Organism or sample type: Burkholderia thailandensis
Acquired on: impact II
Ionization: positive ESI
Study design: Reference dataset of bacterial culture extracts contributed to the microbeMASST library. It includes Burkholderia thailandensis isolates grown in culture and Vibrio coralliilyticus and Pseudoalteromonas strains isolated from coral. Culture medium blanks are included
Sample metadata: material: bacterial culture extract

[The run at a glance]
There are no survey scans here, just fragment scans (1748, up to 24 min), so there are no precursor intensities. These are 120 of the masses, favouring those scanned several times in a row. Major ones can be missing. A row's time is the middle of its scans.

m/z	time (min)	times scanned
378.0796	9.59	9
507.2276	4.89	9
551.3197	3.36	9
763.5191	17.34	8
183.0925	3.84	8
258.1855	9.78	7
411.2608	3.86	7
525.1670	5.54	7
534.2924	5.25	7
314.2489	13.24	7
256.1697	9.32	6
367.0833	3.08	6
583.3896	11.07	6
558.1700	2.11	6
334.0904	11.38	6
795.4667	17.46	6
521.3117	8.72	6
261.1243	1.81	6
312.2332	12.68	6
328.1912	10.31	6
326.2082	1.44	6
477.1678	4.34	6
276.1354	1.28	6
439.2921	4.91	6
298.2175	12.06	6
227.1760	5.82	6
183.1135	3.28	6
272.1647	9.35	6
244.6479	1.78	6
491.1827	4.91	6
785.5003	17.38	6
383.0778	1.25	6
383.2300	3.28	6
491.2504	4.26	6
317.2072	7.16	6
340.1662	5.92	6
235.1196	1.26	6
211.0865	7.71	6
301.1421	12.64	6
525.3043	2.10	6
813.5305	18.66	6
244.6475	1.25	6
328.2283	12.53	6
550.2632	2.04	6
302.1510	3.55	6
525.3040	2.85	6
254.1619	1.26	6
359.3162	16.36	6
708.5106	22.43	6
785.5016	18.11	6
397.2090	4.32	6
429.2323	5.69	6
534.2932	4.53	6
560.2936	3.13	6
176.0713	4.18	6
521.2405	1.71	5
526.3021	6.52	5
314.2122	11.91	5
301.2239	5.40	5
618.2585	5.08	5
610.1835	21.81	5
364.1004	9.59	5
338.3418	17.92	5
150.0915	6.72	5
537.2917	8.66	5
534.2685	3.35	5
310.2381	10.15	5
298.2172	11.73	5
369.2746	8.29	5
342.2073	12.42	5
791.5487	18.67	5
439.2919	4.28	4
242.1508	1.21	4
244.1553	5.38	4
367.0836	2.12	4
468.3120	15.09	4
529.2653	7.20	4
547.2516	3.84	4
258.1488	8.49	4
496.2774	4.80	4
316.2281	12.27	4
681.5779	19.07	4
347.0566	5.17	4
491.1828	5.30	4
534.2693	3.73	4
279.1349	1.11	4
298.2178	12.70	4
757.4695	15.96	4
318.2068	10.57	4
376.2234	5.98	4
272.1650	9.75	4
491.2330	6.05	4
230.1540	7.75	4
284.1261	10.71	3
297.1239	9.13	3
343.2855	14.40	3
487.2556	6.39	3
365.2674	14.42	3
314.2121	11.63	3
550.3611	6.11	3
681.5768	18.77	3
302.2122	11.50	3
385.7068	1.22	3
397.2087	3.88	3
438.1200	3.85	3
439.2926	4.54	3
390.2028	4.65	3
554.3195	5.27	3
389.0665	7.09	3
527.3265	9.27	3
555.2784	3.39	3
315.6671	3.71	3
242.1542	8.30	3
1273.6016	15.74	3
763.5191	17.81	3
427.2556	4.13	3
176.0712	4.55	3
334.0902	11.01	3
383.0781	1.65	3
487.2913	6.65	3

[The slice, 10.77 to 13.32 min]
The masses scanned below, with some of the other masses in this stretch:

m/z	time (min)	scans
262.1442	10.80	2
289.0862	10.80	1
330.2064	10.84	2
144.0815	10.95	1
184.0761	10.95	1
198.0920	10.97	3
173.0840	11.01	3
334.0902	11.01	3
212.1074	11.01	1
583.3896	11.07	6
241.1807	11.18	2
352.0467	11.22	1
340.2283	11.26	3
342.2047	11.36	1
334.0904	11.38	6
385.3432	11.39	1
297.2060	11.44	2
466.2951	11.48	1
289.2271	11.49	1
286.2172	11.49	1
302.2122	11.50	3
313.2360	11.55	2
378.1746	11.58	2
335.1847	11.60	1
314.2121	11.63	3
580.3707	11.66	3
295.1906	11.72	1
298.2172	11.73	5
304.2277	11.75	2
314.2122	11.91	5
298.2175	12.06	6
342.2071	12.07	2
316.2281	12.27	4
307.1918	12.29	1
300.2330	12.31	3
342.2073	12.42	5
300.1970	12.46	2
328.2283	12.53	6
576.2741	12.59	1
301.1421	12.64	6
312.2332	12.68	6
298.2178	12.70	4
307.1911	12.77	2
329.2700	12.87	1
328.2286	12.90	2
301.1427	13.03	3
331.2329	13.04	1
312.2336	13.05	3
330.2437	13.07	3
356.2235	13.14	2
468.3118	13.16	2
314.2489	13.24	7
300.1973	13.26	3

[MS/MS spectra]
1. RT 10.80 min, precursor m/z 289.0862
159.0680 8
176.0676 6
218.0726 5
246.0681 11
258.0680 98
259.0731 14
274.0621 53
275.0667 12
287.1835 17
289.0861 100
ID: Tentative composition C19H13O3+.

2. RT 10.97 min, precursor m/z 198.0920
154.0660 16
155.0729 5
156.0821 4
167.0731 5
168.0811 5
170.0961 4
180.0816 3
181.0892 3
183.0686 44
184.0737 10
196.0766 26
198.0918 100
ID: The ion is C13H12NO+.
Peak assignments: 154.0660 C11H8N+ loss of C2H4O; 156.0821 C11H10N+ loss of C2H2O; 168.0811 C12H10N+ loss of CH2O; 170.0961 C12H12N+ loss of CO; 180.0816 C13H10N+ loss of H2O; 198.0918 C13H12NO+ precursor

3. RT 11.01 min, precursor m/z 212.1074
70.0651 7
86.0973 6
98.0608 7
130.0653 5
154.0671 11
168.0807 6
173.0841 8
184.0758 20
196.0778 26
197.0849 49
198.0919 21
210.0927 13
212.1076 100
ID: Ion C14H14NO+; neutral C14H13NO, RDBE 9; structure open.
Peak assignments: 70.0651 C4H8N+; 98.0608 C5H8NO+; 130.0653 C9H8N+ loss of C5H6O; 168.0807 C12H10N+ loss of C2H4O; 184.0758 C12H10NO+ loss of C2H4; 196.0778 C13H10NO+ loss of CH4; 198.0919 C13H12NO+ loss of CH2; 212.1076 C14H14NO+ precursor

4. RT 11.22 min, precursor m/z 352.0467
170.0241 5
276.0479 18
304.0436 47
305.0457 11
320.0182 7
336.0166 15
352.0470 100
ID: Neutral losses: CH4S to 304.0436. Tentative formulas, best first: C10H14N3O9S+ 0.20.

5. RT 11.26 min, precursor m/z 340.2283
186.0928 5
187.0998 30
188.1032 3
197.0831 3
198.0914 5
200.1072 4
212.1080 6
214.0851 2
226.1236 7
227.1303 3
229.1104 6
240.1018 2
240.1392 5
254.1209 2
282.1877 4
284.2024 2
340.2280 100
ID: Likely formula C22H29NO2 ([M+H]+, ion C22H30NO2+). Likely class: Quinolines and derivatives.
Peak assignments: 186.0928 C12H12NO+; 198.0914 C13H12NO+; 200.1072 C13H14NO+; 212.1080 C14H14NO+; 226.1236 C15H16NO+; 240.1018 C15H14NO2+; 240.1392 C16H18NO+; 282.1877 C19H24NO+ loss of C3H6O; 284.2024 C19H26NO+ loss of C3H4O; 340.2280 C22H30NO2+ precursor

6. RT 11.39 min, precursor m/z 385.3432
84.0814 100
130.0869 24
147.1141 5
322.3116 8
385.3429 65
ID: Likely formula C22H44N2O3 ([M+H]+, ion C22H45N2O3+).
Peak assignments: 84.0814 C5H10N+; 130.0869 C6H12NO2+; 147.1141 C6H15N2O2+; 322.3116 C21H40NO+ loss of CH5NO2; 385.3429 C22H45N2O3+ precursor
Possible structures for C22H44N2O3 [M+H]+ (probability): 2-amino-6-(hexadecanoylamino)hexanoic acid, CCCCCCCCCCCCCCCC(=O)NCCCCC(N)C(=O)O (0.18); Lys-C16:0, CCCCCCCCCCCCCCCC(=O)NC(CCCCN)C(=O)O (0.12); none of these (0.70)

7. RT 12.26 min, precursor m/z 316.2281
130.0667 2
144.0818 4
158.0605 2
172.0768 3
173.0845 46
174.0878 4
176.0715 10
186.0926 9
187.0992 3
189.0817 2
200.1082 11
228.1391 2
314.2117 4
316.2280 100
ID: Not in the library, but it fragments like a known compound (CCCCCCCCCc1c(C)c(O)c2ccccc2[n+]1[O-]) offset by +14.0157 = +CH2. 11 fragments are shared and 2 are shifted. Formula C20H29NO2, [M+H]+. Reads as one more CH2 (methylated form or homolog). The formula is firmer than the structure.
Peak assignments: 130.0667 C9H8N+; 144.0818 C10H10N+; 158.0605 C10H8NO+; 172.0768 C11H10NO+; 176.0715 C10H10NO2+; 186.0926 C12H12NO+; 200.1082 C13H14NO+; 228.1391 C15H18NO+ loss of C5H12O; 316.2280 C20H30NO2+ precursor

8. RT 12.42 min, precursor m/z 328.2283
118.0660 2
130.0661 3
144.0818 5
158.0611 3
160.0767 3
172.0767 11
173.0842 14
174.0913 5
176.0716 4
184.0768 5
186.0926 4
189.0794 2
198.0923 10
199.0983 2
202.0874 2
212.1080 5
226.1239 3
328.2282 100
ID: Ion C21H30NO2+; neutral C21H29NO2, RDBE 8; structure open.
Peak assignments: 118.0660 C8H8N+; 130.0661 C9H8N+; 144.0818 C10H10N+; 158.0611 C10H8NO+; 160.0767 C10H10NO+; 172.0767 C11H10NO+; 174.0913 C11H12NO+; 176.0716 C10H10NO2+; 184.0768 C12H10NO+; 186.0926 C12H12NO+; 198.0923 C13H12NO+; 202.0874 C12H12NO2+; 212.1080 C14H14NO+; 226.1239 C15H16NO+; 328.2282 C21H30NO2+ precursor

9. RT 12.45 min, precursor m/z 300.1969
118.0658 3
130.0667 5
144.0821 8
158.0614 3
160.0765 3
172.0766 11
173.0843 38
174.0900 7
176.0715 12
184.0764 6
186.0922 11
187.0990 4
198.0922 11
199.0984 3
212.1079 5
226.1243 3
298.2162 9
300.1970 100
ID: The ion is C19H26NO2+. Likely class: Quinolines and derivatives.
Peak assignments: 118.0658 C8H8N+; 130.0667 C9H8N+; 144.0821 C10H10N+; 158.0614 C10H8NO+; 160.0765 C10H10NO+; 172.0766 C11H10NO+; 176.0715 C10H10NO2+; 184.0764 C12H10NO+; 186.0922 C12H12NO+; 198.0922 C13H12NO+; 212.1079 C14H14NO+ loss of C5H12O; 226.1243 C15H16NO+ loss of C4H10O; 300.1970 C19H26NO2+ precursor

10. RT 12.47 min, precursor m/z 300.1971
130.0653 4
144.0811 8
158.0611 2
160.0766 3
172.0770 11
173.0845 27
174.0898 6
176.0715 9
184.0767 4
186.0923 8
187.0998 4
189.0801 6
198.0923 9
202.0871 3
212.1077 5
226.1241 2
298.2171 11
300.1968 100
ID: Likely formula C19H25NO2 ([M+H]+, ion C19H26NO2+).
Peak assignments: 130.0653 C9H8N+; 144.0811 C10H10N+; 158.0611 C10H8NO+; 160.0766 C10H10NO+; 172.0770 C11H10NO+; 176.0715 C10H10NO2+; 184.0767 C12H10NO+; 186.0923 C12H12NO+; 198.0923 C13H12NO+; 202.0871 C12H12NO2+ loss of C7H14; 212.1077 C14H14NO+ loss of C5H12O; 226.1241 C15H16NO+ loss of C4H10O; 300.1968 C19H26NO2+ precursor
Possible structures for C19H25NO2 [M+H]+ (probability): 1-hydroxy-3-methyl-2-[(E)-non-2-enyl]quinolin-4-one, CCCCCCC=CCc1c(C)c(=O)c2ccccc2n1O (0.48); none of these (0.52)

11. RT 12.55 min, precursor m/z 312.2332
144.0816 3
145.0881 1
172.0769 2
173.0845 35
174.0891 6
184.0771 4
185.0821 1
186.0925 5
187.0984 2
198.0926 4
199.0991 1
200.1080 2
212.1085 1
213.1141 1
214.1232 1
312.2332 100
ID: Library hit: CCCCCCCCC=CCc1[nH]c2ccccc2c(=O)c1C; C21H29NO; [M+H]+. The spectrum does not place double bonds or branches.
Peak assignments: 144.0816 C10H10N+; 172.0769 C11H10NO+; 184.0771 C12H10NO+; 186.0925 C12H12NO+; 198.0926 C13H12NO+; 200.1080 C13H14NO+; 212.1085 C14H14NO+; 214.1232 C14H16NO+ loss of C7H14; 312.2332 C21H30NO+ precursor

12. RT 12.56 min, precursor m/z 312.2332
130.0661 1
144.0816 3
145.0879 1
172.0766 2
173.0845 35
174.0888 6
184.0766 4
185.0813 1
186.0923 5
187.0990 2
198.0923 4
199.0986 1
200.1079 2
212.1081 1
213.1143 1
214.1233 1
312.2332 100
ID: C21H29NO, [M+H]+, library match (level 2). SMILES CCCCCCCCC=CCc1[nH]c2ccccc2c(=O)c1C Branching and double-bond position are not determined by this spectrum.
Peak assignments: 130.0661 C9H8N+; 144.0816 C10H10N+; 172.0766 C11H10NO+; 184.0766 C12H10NO+; 186.0923 C12H12NO+; 198.0923 C13H12NO+; 200.1079 C13H14NO+; 212.1081 C14H14NO+; 214.1233 C14H16NO+ loss of C7H14; 312.2332 C21H30NO+ precursor

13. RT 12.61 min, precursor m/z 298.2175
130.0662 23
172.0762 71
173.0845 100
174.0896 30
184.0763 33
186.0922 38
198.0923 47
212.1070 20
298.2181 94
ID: Level 3: related to the [M+H]+ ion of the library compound, CCCCCCCCC=CCc1[nH]c2ccccc2c(=O)c1C, with -CH2 (-14.0157 Da). (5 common, 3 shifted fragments) That gives C20H27NO ([M+H]+). Suggests one CH2 fewer (demethylated form or lower homolog). Treat the relationship as a lead only.
Peak assignments: 130.0662 C9H8N+; 172.0762 C11H10NO+; 184.0763 C12H10NO+; 186.0922 C12H12NO+; 198.0923 C13H12NO+; 212.1070 C14H14NO+ loss of C6H14; 298.2181 C20H28NO+ precursor

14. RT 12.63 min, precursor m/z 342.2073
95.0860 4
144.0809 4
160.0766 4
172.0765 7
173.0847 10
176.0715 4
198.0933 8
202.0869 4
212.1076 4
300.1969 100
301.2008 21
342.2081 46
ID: The ion is C21H28NO3+. Likely class: Quinolines and derivatives.
Peak assignments: 172.0765 C11H10NO+; 176.0715 C10H10NO2+; 198.0933 C13H12NO+; 300.1969 C19H26NO2+ loss of C2H2O; 342.2081 C21H28NO3+ precursor

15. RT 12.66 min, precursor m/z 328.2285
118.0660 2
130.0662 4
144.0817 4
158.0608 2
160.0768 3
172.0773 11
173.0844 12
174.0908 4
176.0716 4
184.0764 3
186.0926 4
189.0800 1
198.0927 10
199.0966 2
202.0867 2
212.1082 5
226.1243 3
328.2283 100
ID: Likely formula C21H29NO2 ([M+H]+, ion C21H30NO2+). Likely class: Quinolines and derivatives.
Peak assignments: 118.0660 C8H8N+; 130.0662 C9H8N+; 144.0817 C10H10N+; 158.0608 C10H8NO+; 160.0768 C10H10NO+; 172.0773 C11H10NO+; 174.0908 C11H12NO+; 176.0716 C10H10NO2+; 184.0764 C12H10NO+; 186.0926 C12H12NO+; 198.0927 C13H12NO+; 202.0867 C12H12NO2+; 212.1082 C14H14NO+; 226.1243 C15H16NO+; 328.2283 C21H30NO2+ precursor
Possible structures for C21H29NO2 [M+H]+ (probability): CCCCCCCCC=CCc1c(C)c(O)c2ccccc2[n+]1[O-] (in silico) (0.13); none of these (0.87)

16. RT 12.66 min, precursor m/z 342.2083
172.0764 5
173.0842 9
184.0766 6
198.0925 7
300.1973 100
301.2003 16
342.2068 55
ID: The ion is C21H28NO3+. Likely class: Quinolines and derivatives.
Peak assignments: 172.0764 C11H10NO+; 184.0766 C12H10NO+; 198.0925 C13H12NO+; 300.1973 C19H26NO2+ loss of C2H2O; 342.2068 C21H28NO3+ precursor

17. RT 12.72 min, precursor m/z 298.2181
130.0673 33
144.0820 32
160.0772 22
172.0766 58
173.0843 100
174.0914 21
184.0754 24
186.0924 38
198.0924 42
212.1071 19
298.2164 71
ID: Likely formula C20H27NO ([M+H]+, ion C20H28NO+). Likely class: Quinolines and derivatives.
Peak assignments: 144.0820 C10H10N+; 160.0772 C10H10NO+; 172.0766 C11H10NO+; 174.0914 C11H12NO+; 184.0754 C12H10NO+; 186.0924 C12H12NO+; 198.0924 C13H12NO+; 212.1071 C14H14NO+ loss of C6H14; 298.2164 C20H28NO+ precursor
Possible structures for C20H27NO [M+H]+ (probability): 3-ethyl-2-non-1-enyl-1H-quinolin-4-one, CCCCCCCC=Cc1[nH]c2ccccc2c(=O)c1CC (0.11); 1,3-dimethyl-2-[(E)-non-2-enyl]quinolin-4-one, CCCCCCC=CCc1c(C)c(=O)c2ccccc2n1C (0.07); 2-dec-2-enyl-3-methyl-1H-quinolin-4-one, CCCCCCCC=CCc1[nH]c2ccccc2c(=O)c1C (in silico) (0.06); 2-[(E)-dec-1-enyl]-1-methylquinolin-4-one, CCCCCCCCC=Cc1cc(=O)c2ccccc2n1C (0.04); none of these (0.72)

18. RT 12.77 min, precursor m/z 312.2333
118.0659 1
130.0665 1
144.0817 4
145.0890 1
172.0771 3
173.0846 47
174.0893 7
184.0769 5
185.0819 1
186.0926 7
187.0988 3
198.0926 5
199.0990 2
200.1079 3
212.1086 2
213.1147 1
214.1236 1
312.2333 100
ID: C21H29NO, [M+H]+, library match (level 2). SMILES CCCCCCCCC=CCc1[nH]c2ccccc2c(=O)c1C The spectrum does not place double bonds or branches.
Peak assignments: 130.0665 C9H8N+; 144.0817 C10H10N+; 172.0771 C11H10NO+; 184.0769 C12H10NO+; 186.0926 C12H12NO+; 198.0926 C13H12NO+; 200.1079 C13H14NO+; 212.1086 C14H14NO+; 214.1236 C14H16NO+ loss of C7H14; 312.2333 C21H30NO+ precursor

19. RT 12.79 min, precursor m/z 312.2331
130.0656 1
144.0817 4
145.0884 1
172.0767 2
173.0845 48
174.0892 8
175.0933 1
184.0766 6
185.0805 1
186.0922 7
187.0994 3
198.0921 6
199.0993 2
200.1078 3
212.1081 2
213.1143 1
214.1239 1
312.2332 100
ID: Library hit: CCCCCCCCC=CCc1[nH]c2ccccc2c(=O)c1C; C21H29NO; [M+H]+. The spectrum does not place double bonds or branches.
Peak assignments: 130.0656 C9H8N+; 144.0817 C10H10N+; 172.0767 C11H10NO+; 184.0766 C12H10NO+; 186.0922 C12H12NO+; 198.0921 C13H12NO+; 200.1078 C13H14NO+; 212.1081 C14H14NO+; 214.1239 C14H16NO+ loss of C7H14; 312.2332 C21H30NO+ precursor

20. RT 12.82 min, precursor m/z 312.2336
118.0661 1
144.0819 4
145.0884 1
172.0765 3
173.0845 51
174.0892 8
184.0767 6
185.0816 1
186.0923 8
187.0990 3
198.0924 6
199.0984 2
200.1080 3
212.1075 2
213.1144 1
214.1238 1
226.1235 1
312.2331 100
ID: C21H29NO, [M+H]+, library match (level 2). SMILES CCCCCCCCC=CCc1[nH]c2ccccc2c(=O)c1C Chain isomers are possible.
Peak assignments: 144.0819 C10H10N+; 172.0765 C11H10NO+; 184.0767 C12H10NO+; 186.0923 C12H12NO+; 198.0924 C13H12NO+; 200.1080 C13H14NO+; 212.1075 C14H14NO+; 214.1238 C14H16NO+ loss of C7H14; 312.2331 C21H30NO+ precursor

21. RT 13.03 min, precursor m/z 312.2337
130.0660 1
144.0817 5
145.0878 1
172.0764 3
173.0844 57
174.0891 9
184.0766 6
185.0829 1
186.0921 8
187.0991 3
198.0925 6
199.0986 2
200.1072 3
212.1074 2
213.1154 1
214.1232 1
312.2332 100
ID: Level 2: C21H29NO | [M+H]+ | c12ccccc1[nH]c(CC=CCCCCCCCC)c(C)c2=O Branching and double-bond position are not determined by this spectrum.
Peak assignments: 130.0660 C9H8N+; 144.0817 C10H10N+; 172.0764 C11H10NO+; 184.0766 C12H10NO+; 186.0921 C12H12NO+; 198.0925 C13H12NO+; 200.1072 C13H14NO+; 212.1074 C14H14NO+; 214.1232 C14H16NO+ loss of C7H14; 312.2332 C21H30NO+ precursor

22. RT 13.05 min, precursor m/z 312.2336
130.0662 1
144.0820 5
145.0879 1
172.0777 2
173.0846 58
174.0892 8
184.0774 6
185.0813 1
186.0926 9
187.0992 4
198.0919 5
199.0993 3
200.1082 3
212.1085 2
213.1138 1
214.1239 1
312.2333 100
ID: C21H29NO, [M+H]+, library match (level 2). SMILES CCCCCCCCC=CCc1[nH]c2ccccc2c(=O)c1C Chain, branch and double-bond positions are not determined.
Peak assignments: 130.0662 C9H8N+; 144.0820 C10H10N+; 172.0777 C11H10NO+; 184.0774 C12H10NO+; 186.0926 C12H12NO+; 198.0919 C13H12NO+; 200.1082 C13H14NO+; 212.1085 C14H14NO+; 214.1239 C14H16NO+ loss of C7H14; 312.2333 C21H30NO+ precursor

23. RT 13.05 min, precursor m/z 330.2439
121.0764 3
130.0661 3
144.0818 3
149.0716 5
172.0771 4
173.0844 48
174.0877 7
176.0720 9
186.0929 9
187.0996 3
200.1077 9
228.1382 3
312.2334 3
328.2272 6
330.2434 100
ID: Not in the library, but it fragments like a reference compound (CCCCCCCCCc1c(C)c(O)c2ccccc2[n+]1[O-]) offset by +28.0313 = +C2H4. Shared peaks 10, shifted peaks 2. Likely C21H31NO2, observed as [M+H]+. The link is tentative.
Peak assignments: 130.0661 C9H8N+; 144.0818 C10H10N+; 172.0771 C11H10NO+; 176.0720 C10H10NO2+; 186.0929 C12H12NO+; 200.1077 C13H14NO+; 228.1382 C15H18NO+; 312.2334 C21H30NO+ loss of H2O; 330.2434 C21H32NO2+ precursor

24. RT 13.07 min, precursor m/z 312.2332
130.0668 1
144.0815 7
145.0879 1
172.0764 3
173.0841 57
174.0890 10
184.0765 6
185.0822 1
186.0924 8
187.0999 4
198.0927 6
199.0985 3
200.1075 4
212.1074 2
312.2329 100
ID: Appears at about the same time as scan 23, and the two masses fit one molecule, C21H31NO2, as [M+H]+ there and [M+H-H2O]+ here. Without that clue: C21H29NO, [M+H]+, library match (level 2). SMILES CCCCCCCCC=CCc1[nH]c2ccccc2c(=O)c1C Chain, branch and double-bond positions are not determined.
Peak assignments: 130.0668 C9H8N+; 144.0815 C10H10N+; 172.0764 C11H10NO+; 184.0765 C12H10NO+; 186.0924 C12H12NO+; 198.0927 C13H12NO+; 200.1075 C13H14NO+; 212.1074 C14H14NO+; 312.2329 C21H30NO+ precursor

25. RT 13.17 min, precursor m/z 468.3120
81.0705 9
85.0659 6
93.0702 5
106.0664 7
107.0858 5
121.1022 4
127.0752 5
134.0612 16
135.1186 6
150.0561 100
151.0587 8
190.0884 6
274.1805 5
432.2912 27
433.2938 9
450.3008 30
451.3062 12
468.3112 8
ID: Likely formula C29H41NO4 ([M+H]+, ion C29H42NO4+).
Peak assignments: 81.0705 C6H9+; 85.0659 C5H9O+; 93.0702 C7H9+; 106.0664 C7H8N+; 107.0858 C8H11+; 121.1022 C9H13+; 127.0752 C7H11O2+; 134.0612 C8H8NO+; 135.1186 C10H15+; 150.0561 C8H8NO2+; 190.0884 C11H12NO2+; 274.1805 C17H24NO2+; 432.2912 C29H38NO2+ loss of 2 H2O; 450.3008 C29H40NO3+ loss of H2O; 468.3112 C29H42NO4+ precursor
Possible structures for C29H41NO4 [M+H]+ (probability): Xanthomonic acid, CC(=CCCC(C)=CCc1cc(C(=O)O)ccc1N)CCC=C(C)CCC=C(C)CCC(=O)O (0.48); none of these (0.52)

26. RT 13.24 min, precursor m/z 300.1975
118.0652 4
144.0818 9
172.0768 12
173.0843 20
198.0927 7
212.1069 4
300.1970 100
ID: Likely formula C19H25NO2 ([M+H]+, ion C19H26NO2+).
Peak assignments: 118.0652 C8H8N+; 144.0818 C10H10N+; 172.0768 C11H10NO+; 198.0927 C13H12NO+; 212.1069 C14H14NO+ loss of C5H12O; 300.1970 C19H26NO2+ precursor

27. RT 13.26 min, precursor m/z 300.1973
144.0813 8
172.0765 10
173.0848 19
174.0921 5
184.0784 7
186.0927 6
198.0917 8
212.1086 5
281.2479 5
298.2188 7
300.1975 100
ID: Likely formula C19H25NO2 ([M+H]+, ion C19H26NO2+).
Peak assignments: 144.0813 C10H10N+; 172.0765 C11H10NO+; 174.0921 C11H12NO+; 186.0927 C12H12NO+; 198.0917 C13H12NO+; 212.1086 C14H14NO+ loss of C5H12O; 300.1975 C19H26NO2+ precursor
Possible structures for C19H25NO2 [M+H]+ (probability): 1-hydroxy-3-methyl-2-[(E)-non-2-enyl]quinolin-4-one, CCCCCCC=CCc1c(C)c(=O)c2ccccc2n1O (0.34); none of these (0.66)

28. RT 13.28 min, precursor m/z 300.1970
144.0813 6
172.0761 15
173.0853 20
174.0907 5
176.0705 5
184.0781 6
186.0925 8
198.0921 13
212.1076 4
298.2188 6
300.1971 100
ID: Likely formula C19H25NO2 ([M+H]+, ion C19H26NO2+).
Peak assignments: 144.0813 C10H10N+; 172.0761 C11H10NO+; 176.0705 C10H10NO2+; 186.0925 C12H12NO+; 198.0921 C13H12NO+; 212.1076 C14H14NO+ loss of C5H12O; 300.1971 C19H26NO2+ precursor
Possible structures for C19H25NO2 [M+H]+ (probability): 1-hydroxy-3-methyl-2-[(E)-non-2-enyl]quinolin-4-one, CCCCCCC=CCc1c(C)c(=O)c2ccccc2n1O (0.34); none of these (0.66)

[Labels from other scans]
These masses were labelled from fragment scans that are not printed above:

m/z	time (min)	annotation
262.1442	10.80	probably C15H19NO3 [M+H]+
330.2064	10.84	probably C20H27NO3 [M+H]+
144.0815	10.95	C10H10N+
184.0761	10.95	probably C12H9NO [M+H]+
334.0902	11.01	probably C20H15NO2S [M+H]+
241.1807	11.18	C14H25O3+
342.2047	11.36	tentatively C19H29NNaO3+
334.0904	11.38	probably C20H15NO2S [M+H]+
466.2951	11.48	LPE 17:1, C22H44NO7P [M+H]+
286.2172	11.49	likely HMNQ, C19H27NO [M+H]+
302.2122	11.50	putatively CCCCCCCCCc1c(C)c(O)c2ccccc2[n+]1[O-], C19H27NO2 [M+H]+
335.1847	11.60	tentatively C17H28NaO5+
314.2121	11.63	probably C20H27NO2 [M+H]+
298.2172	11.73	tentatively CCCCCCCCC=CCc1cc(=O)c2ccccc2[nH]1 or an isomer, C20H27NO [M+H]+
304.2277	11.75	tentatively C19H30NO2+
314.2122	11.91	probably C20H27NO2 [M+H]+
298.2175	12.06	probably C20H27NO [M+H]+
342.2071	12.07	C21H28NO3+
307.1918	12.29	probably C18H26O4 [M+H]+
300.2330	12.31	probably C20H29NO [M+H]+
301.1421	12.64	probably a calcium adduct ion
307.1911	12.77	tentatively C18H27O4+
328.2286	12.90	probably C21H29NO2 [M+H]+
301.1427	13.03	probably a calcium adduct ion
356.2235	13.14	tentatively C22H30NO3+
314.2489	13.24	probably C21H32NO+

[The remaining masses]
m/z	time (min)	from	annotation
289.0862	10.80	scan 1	tentatively C19H13O3+
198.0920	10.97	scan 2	C13H12NO+
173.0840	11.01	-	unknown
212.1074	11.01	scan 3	C14H14NO+
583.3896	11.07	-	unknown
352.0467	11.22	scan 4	unknown
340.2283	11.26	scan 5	probably C22H29NO2 [M+H]+
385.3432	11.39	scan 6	probably C22H44N2O3 [M+H]+
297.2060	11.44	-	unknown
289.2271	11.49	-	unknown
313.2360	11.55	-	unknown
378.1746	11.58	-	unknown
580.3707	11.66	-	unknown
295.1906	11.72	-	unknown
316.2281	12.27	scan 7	probably C20H29NO2 [M+H]+
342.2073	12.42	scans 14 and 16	C21H28NO3+
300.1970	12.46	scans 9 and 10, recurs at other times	probably C19H25NO2 [M+H]+ (perhaps background, or a peak's tail)
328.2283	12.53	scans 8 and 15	probably C21H29NO2 [M+H]+
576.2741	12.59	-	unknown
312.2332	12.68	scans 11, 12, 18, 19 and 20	putatively CCCCCCCCC=CCc1[nH]c2ccccc2c(=O)c1C or an isomer, C21H29NO [M+H]+
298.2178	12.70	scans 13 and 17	probably C20H27NO [M+H]+
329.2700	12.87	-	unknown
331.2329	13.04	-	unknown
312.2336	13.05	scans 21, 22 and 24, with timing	putatively CCCCCCCCC=CCc1[nH]c2ccccc2c(=O)c1C or an isomer, C21H29NO [M+H]+, though it may just be [M+H-H2O]+ of the molecule that gives 330.2437 (C21H31NO2)
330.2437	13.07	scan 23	probably C21H31NO2 [M+H]+
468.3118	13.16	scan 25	probably C29H41NO4 [M+H]+
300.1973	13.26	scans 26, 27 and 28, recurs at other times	probably C19H25NO2 [M+H]+ (perhaps background, or a peak's tail)